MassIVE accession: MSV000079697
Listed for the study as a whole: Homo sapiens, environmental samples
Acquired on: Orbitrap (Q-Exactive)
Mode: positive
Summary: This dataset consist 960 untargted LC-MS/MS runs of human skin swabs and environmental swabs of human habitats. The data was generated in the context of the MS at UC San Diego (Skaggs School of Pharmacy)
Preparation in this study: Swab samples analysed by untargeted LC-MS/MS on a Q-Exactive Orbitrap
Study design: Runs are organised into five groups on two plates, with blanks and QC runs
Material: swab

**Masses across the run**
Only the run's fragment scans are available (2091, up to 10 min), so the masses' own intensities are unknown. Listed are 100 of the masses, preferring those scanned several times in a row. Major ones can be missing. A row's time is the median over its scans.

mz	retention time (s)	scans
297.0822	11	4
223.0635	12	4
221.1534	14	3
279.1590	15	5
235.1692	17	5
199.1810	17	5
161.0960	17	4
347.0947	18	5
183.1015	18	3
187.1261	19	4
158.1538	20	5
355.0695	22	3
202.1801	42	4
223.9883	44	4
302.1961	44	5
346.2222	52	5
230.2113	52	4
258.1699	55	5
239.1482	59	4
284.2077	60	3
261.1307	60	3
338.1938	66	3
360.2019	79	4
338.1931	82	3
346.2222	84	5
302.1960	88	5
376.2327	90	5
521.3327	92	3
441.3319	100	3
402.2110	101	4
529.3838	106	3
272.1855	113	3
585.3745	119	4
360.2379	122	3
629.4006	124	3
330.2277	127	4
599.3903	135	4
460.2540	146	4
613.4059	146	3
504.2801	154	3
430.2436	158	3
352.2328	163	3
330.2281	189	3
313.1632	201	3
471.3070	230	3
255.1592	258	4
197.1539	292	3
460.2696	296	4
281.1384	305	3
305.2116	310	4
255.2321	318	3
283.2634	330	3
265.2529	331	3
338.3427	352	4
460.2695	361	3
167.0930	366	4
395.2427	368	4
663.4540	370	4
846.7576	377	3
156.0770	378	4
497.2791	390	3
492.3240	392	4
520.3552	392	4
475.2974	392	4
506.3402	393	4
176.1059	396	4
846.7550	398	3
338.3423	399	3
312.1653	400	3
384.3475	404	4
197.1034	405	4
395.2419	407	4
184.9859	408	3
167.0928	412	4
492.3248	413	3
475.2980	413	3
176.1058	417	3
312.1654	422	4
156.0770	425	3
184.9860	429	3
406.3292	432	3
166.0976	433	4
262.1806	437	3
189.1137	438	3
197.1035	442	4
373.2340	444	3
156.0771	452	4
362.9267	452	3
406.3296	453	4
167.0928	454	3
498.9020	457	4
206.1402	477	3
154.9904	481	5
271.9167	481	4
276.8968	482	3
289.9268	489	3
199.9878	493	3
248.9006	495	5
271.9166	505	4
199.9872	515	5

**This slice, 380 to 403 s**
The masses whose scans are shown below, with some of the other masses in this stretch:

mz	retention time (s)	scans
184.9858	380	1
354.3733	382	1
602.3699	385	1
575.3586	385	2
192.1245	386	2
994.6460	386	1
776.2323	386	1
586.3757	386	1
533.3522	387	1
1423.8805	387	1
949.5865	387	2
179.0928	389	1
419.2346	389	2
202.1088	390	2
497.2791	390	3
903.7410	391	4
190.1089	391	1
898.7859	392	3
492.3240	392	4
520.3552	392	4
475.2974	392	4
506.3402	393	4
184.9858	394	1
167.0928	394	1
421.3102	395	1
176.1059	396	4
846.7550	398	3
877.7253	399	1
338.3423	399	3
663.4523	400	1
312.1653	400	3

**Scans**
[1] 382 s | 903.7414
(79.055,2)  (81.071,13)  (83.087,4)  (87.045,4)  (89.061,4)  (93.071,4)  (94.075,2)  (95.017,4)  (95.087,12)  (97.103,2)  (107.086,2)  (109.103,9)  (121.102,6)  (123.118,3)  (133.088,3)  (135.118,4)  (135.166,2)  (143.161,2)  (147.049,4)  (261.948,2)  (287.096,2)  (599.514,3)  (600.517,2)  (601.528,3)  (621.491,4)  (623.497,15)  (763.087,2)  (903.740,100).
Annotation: Composition C57H100NaO6+; not identified further. A better scan would help confirm this.

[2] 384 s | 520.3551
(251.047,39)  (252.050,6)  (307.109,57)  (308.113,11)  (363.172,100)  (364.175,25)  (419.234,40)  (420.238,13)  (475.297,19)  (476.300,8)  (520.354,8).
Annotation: Tentatively bis(2,4-ditert-butylphenyl) ethyl phosphate, CCOP(=O)(Oc1ccc(C(C)(C)C)cc1C(C)(C)C)Oc1ccc(C(C)(C)C)cc1C(C)(C)C (C30H47O4P, [M+NH4]+). (p = 0.67).
Peak assignments: 251.047: C12H12O4P+; 307.109: C16H20O4P+; 363.172: C20H28O4P+; 419.234: C24H36O4P+; 475.297: C28H44O4P+ (C2H7N lost); 520.354: precursor
Candidates for C30H47O4P [M+NH4]+, with the chance of each: 67% bis(2,4-ditert-butylphenyl) ethyl phosphate, CCOP(=O)(Oc1ccc(C(C)(C)C)cc1C(C)(C)C)Oc1ccc(C(C)(C)C)cc1C(C)(C)C; 33% none of these

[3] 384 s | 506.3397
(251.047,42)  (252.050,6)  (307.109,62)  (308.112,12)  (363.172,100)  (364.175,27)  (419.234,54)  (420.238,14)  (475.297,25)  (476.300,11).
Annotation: Losses from the precursor: CH5N to 475.297. Ranked ion formulas (unconfirmed): C29H49NO4P+ 0.23. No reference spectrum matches.

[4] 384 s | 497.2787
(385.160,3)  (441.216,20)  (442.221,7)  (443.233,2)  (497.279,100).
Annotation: Tentatively Cc1c(C)c(S(=O)(=O)NC(N)=NCCCC(N)C(=O)OC(C)(C)C)c(C)c2c1OC(C)(C)CC2 (C24H40N4O5S, [M+H]+). A better scan would help confirm this. (p = 0.65).
Peak assignments: 441.216: C20H33N4O5S+ (C4H8 lost); 443.233: C20H35N4O5S+ (C4H6 lost); 497.279: precursor
Candidates for C24H40N4O5S [M+H]+, with the chance of each: 65% Cc1c(C)c(S(=O)(=O)NC(N)=NCCCC(N)C(=O)OC(C)(C)C)c(C)c2c1OC(C)(C)CC2; 35% none of these

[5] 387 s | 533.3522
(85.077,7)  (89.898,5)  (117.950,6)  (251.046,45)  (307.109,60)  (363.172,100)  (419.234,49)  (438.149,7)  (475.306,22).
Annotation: Best ion formula, uncertain: C30H50N2O4P+. Another ion of the same compound would help confirm this. (p = 0.76).
Peak assignments: 307.109: C16H20O4P+; 363.172: C20H28O4P+

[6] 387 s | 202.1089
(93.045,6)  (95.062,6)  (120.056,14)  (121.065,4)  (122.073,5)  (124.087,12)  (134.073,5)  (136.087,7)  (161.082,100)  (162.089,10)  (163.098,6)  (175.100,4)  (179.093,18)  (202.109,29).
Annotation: Composition C10H12N5+; not identified further. Another ion of the same compound would help confirm this. (p = 0.95).
Peak assignments: 93.045: C5H5N2+; 120.056: C6H6N3+ (C4H6N2 lost); 124.087: C6H10N3+ (C4H2N2 lost); 136.087: C7H10N3+ (C3H2N2 lost); 161.082: C8H9N4+ (C2H3N lost); 163.098: C8H11N4+ (C2HN lost); 202.109: precursor

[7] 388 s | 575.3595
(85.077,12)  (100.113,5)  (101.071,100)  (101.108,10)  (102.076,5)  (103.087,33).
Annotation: By mass alone: 103.087 C4H11N2O+, 101.108 C5H13N2+, 101.071 C4H9N2O+, 100.113 C6H14N+, 85.077 C4H9N2+. No formula scored well. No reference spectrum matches.

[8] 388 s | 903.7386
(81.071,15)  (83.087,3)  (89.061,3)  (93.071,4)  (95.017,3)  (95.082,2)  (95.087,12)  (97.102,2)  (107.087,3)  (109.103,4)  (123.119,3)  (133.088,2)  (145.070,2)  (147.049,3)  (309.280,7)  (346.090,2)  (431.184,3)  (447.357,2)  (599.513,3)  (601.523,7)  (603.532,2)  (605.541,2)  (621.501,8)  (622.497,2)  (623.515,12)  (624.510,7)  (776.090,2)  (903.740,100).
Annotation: Composition C57H100NaO6+; not identified further. A better scan would help confirm this.

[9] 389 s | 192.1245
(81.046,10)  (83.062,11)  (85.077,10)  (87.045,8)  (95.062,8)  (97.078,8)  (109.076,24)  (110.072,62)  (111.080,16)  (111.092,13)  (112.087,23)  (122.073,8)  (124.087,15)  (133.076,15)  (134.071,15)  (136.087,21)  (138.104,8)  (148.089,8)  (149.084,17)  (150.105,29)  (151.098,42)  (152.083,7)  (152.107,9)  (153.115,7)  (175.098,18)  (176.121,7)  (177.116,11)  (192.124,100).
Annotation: Composition C9H14N5+; not identified further. (p = 0.96).
Peak assignments: 109.076: C6H9N2+ (C3H5N3 lost); 110.072: C5H8N3+ (C4H6N2 lost); 111.092: C6H11N2+ (C3H3N3 lost); 112.087: C5H10N3+ (C4H4N2 lost); 124.087: C6H10N3+ (C3H4N2 lost); 133.076: C8H9N2+ (CH5N3 lost); 134.071: C7H8N3+ (C2H6N2 lost); 136.087: C7H10N3+ (C2H4N2 lost); 138.104: C7H12N3+ (C2H2N2 lost); 151.098: C7H11N4+ (C2H3N lost); 152.107: C7H12N4+•; 175.098: C9H11N4+ (NH3 lost); 192.124: precursor

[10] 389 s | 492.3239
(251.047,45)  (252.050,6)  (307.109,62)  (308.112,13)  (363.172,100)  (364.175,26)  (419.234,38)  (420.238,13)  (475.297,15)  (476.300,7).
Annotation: Tentatively bis(2,4-ditert-butylphenyl) hydrogen phosphate, CC(C)(C)c1ccc(OP(=O)(O)Oc2ccc(C(C)(C)C)cc2C(C)(C)C)c(C(C)(C)C)c1 (C28H43O4P, [M+NH4]+). (p = 0.64).
Peak assignments: 251.047: C12H12O4P+; 307.109: C16H20O4P+; 363.172: C20H28O4P+; 419.234: C24H36O4P+ (C4H11N lost); 475.297: C28H44O4P+ (NH3 lost)
Candidates for C28H43O4P [M+NH4]+, with the chance of each: 64% bis(2,4-ditert-butylphenyl) hydrogen phosphate, CC(C)(C)c1ccc(OP(=O)(O)Oc2ccc(C(C)(C)C)cc2C(C)(C)C)c(C(C)(C)C)c1; 4% bis(2,6-ditert-butylphenyl) hydrogen phosphate, CC(C)(C)c1cccc(C(C)(C)C)c1OP(=O)(O)Oc1c(C(C)(C)C)cccc1C(C)(C)C; 3% bis(3,5-ditert-butylphenyl) hydrogen phosphate, CC(C)(C)c1cc(OP(=O)(O)Oc2cc(C(C)(C)C)cc(C(C)(C)C)c2)cc(C(C)(C)C)c1; 29% none of these

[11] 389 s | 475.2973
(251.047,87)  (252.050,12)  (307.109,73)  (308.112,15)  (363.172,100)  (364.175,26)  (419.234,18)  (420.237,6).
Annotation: Appears at about the same time as scan 10, and together they fit one molecule, C28H43O4P, as [M+NH4]+ there and [M+H]+ here. That would make the ion C28H44O4P+.
Peak assignments: 251.047: C12H12O4P+; 307.109: C16H20O4P+; 363.172: C20H28O4P+; 419.234: C24H36O4P+ (C4H8 lost)

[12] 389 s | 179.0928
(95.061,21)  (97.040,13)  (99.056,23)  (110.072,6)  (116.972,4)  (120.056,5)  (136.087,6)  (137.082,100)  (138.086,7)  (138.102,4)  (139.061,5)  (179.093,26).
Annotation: Composition C8H11N4O+; not identified further. (p = 0.96).
Peak assignments: 95.061: C5H7N2+ (C3H4N2O lost); 97.040: C4H5N2O+ (C4H6N2 lost); 99.056: C4H7N2O+ (C4H4N2 lost); 110.072: C5H8N3+ (C3H3NO lost); 120.056: C6H6N3+ (C2H5NO lost); 136.087: C7H10N3+ (HNCO lost); 137.082: C6H9N4+ (C2H2O lost); 139.061: C5H7N4O+ (C3H4 lost); 179.093: precursor

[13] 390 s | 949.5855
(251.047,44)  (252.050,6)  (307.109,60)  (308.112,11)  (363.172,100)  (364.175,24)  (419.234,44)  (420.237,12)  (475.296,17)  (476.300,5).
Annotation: Appears at about the same time as scan 10, and the two masses fit one molecule, C28H43O4P, as [M+NH4]+ there and [2M+H]+ here. The ion is then C56H87O8P2+.
Peak assignments: 251.047: C12H12O4P+

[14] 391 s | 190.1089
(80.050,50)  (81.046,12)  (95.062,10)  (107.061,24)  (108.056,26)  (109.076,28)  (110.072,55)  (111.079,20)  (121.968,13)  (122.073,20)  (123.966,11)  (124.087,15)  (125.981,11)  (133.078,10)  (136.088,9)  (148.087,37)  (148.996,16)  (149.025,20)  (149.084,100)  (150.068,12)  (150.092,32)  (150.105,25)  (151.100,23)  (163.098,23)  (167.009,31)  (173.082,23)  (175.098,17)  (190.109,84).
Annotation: Composition C9H12N5+; not identified further.

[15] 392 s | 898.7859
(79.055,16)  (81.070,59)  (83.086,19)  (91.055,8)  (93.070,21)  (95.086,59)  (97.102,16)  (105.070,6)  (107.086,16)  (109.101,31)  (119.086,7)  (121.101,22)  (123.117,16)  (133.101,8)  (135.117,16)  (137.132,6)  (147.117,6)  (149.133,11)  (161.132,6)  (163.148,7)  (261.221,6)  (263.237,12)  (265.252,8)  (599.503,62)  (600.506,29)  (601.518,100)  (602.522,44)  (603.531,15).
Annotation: [M+NH4]+ of TG 54:5, C57H100O6 (rule-based lipid annotation).
Peak assignments: 79.055: C6H7+; 81.070: C6H9+; 83.086: C6H11+; 91.055: C7H7+; 93.070: C7H9+; 95.086: C7H11+; 97.102: C7H13+; 105.070: C8H9+; 107.086: C8H11+; 109.101: C8H13+; 119.086: C9H11+; 121.101: C9H13+; 133.101: C10H13+; 135.117: C10H15+; 137.132: C10H17+; 147.117: C11H15+; 149.133: C11H17+; 161.132: C12H17+; 163.148: C12H19+; 261.221: C18H29O+; 263.237: C18H31O+; 265.252: C18H33O+; 599.503: C39H67O4+; 601.518: C39H69O4+

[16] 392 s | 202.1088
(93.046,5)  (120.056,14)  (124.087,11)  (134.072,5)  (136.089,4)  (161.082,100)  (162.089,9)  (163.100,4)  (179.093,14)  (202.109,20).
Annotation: Composition C10H12N5+; not identified further. Another ion of the same compound would help confirm this. (p = 0.94).
Peak assignments: 120.056: C6H6N3+ (C4H6N2 lost); 124.087: C6H10N3+ (C4H2N2 lost); 134.072: C7H8N3+ (C3H4N2 lost); 161.082: C8H9N4+ (C2H3N lost); 202.109: precursor

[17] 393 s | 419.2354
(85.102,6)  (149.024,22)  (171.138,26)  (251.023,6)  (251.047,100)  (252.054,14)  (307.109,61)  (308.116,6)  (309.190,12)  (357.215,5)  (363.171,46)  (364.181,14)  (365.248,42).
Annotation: Best ion formula, uncertain: C24H36O4P+.

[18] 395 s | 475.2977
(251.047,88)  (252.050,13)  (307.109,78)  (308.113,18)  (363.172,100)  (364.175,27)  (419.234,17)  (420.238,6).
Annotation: Elutes with scan 10, and together they fit one molecule, C28H43O4P, as [M+NH4]+ there and [M+H]+ here. The ion is then C28H44O4P+.
Peak assignments: 251.047: C12H12O4P+; 307.109: C16H20O4P+; 363.172: C20H28O4P+; 419.234: C24H36O4P+ (C4H8 lost)

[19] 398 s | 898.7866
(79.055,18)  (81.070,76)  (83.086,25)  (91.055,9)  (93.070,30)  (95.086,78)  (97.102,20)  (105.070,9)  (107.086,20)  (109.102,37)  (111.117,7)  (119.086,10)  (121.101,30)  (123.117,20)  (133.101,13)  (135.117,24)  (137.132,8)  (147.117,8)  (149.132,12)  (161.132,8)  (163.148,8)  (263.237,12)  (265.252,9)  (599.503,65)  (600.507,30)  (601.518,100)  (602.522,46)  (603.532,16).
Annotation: triacylglycerol; TG 54:5; C57H100O6; [M+NH4]+.
Peak assignments: 79.055: C6H7+; 81.070: C6H9+; 83.086: C6H11+; 91.055: C7H7+; 93.070: C7H9+; 95.086: C7H11+; 97.102: C7H13+; 105.070: C8H9+; 107.086: C8H11+; 109.102: C8H13+; 111.117: C8H15+; 119.086: C9H11+; 121.101: C9H13+; 133.101: C10H13+; 135.117: C10H15+; 137.132: C10H17+; 147.117: C11H15+; 149.132: C11H17+; 161.132: C12H17+; 163.148: C12H19+; 263.237: C18H31O+; 265.252: C18H33O+; 599.503: C39H67O4+; 601.518: C39H69O4+

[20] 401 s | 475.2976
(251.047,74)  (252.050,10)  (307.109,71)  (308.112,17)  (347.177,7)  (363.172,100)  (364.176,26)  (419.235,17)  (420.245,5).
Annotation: This mass peaks at the same time as that of scan 10, and together they fit one molecule, C28H43O4P, as [M+NH4]+ there and [M+H]+ here. So this ion is probably C28H44O4P+.
Peak assignments: 251.047: C12H12O4P+; 307.109: C16H20O4P+; 347.177: C20H28O3P+; 363.172: C20H28O4P+; 419.235: C24H36O4P+ (C4H8 lost)

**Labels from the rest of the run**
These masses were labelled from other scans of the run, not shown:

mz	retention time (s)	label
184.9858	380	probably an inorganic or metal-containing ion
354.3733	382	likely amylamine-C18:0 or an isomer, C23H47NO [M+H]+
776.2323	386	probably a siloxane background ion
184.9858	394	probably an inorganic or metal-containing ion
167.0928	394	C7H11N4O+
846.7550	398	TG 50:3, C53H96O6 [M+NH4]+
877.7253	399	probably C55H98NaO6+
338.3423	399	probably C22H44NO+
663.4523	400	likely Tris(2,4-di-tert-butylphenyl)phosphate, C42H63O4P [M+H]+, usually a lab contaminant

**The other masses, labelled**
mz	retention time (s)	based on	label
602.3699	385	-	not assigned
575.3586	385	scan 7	not assigned
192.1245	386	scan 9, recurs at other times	C9H14N5+ (perhaps background, or a peak's tail)
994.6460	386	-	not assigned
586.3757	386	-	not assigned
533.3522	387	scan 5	tentatively C30H50N2O4P+
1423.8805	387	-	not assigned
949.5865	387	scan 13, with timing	probably [2M+H]+ of the molecule that gives 492.3240 (C28H43O4P), usually a lab contaminant
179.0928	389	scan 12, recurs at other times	C8H11N4O+ (perhaps background, or a peak's tail)
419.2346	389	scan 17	tentatively C24H36O4P+
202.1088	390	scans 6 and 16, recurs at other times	probably C10H12N5+ (perhaps background, or a peak's tail)
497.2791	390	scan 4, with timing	tentatively Cc1c(C)c(S(=O)(=O)NC(N)=NCCCC(N)C(=O)OC(C)(C)C)c(C)c2c1OC(C)(C)CC2, C24H40N4O5S [M+H]+, though it may just be [M+Na]+ of the molecule that gives 492.3240 (C28H43O4P), usually a lab contaminant
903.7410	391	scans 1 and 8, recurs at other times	probably C57H100NaO6+ (perhaps background, or a peak's tail)
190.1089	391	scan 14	probably C9H12N5+
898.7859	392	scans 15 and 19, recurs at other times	TG 54:5, C57H100O6 [M+NH4]+ (perhaps background, or a peak's tail)
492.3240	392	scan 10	tentatively bis(2,4-ditert-butylphenyl) hydrogen phosphate, C28H43O4P [M+NH4]+, usually a lab contaminant
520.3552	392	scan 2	tentatively bis(2,4-ditert-butylphenyl) ethyl phosphate, C30H47O4P [M+NH4]+, usually a lab contaminant
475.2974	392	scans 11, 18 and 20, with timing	probably [M+H]+ of the molecule that gives 492.3240 (C28H43O4P), usually a lab contaminant
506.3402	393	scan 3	not assigned
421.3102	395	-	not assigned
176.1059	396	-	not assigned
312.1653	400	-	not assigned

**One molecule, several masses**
- At 392 s, 3 masses probably come from one molecule, tentatively bis(2,4-ditert-butylphenyl) hydrogen phosphate (C28H43O4P), usually a lab contaminant: 492.3240 [M+NH4]+, 475.2974 [M+H]+ and 949.5865 [2M+H]+.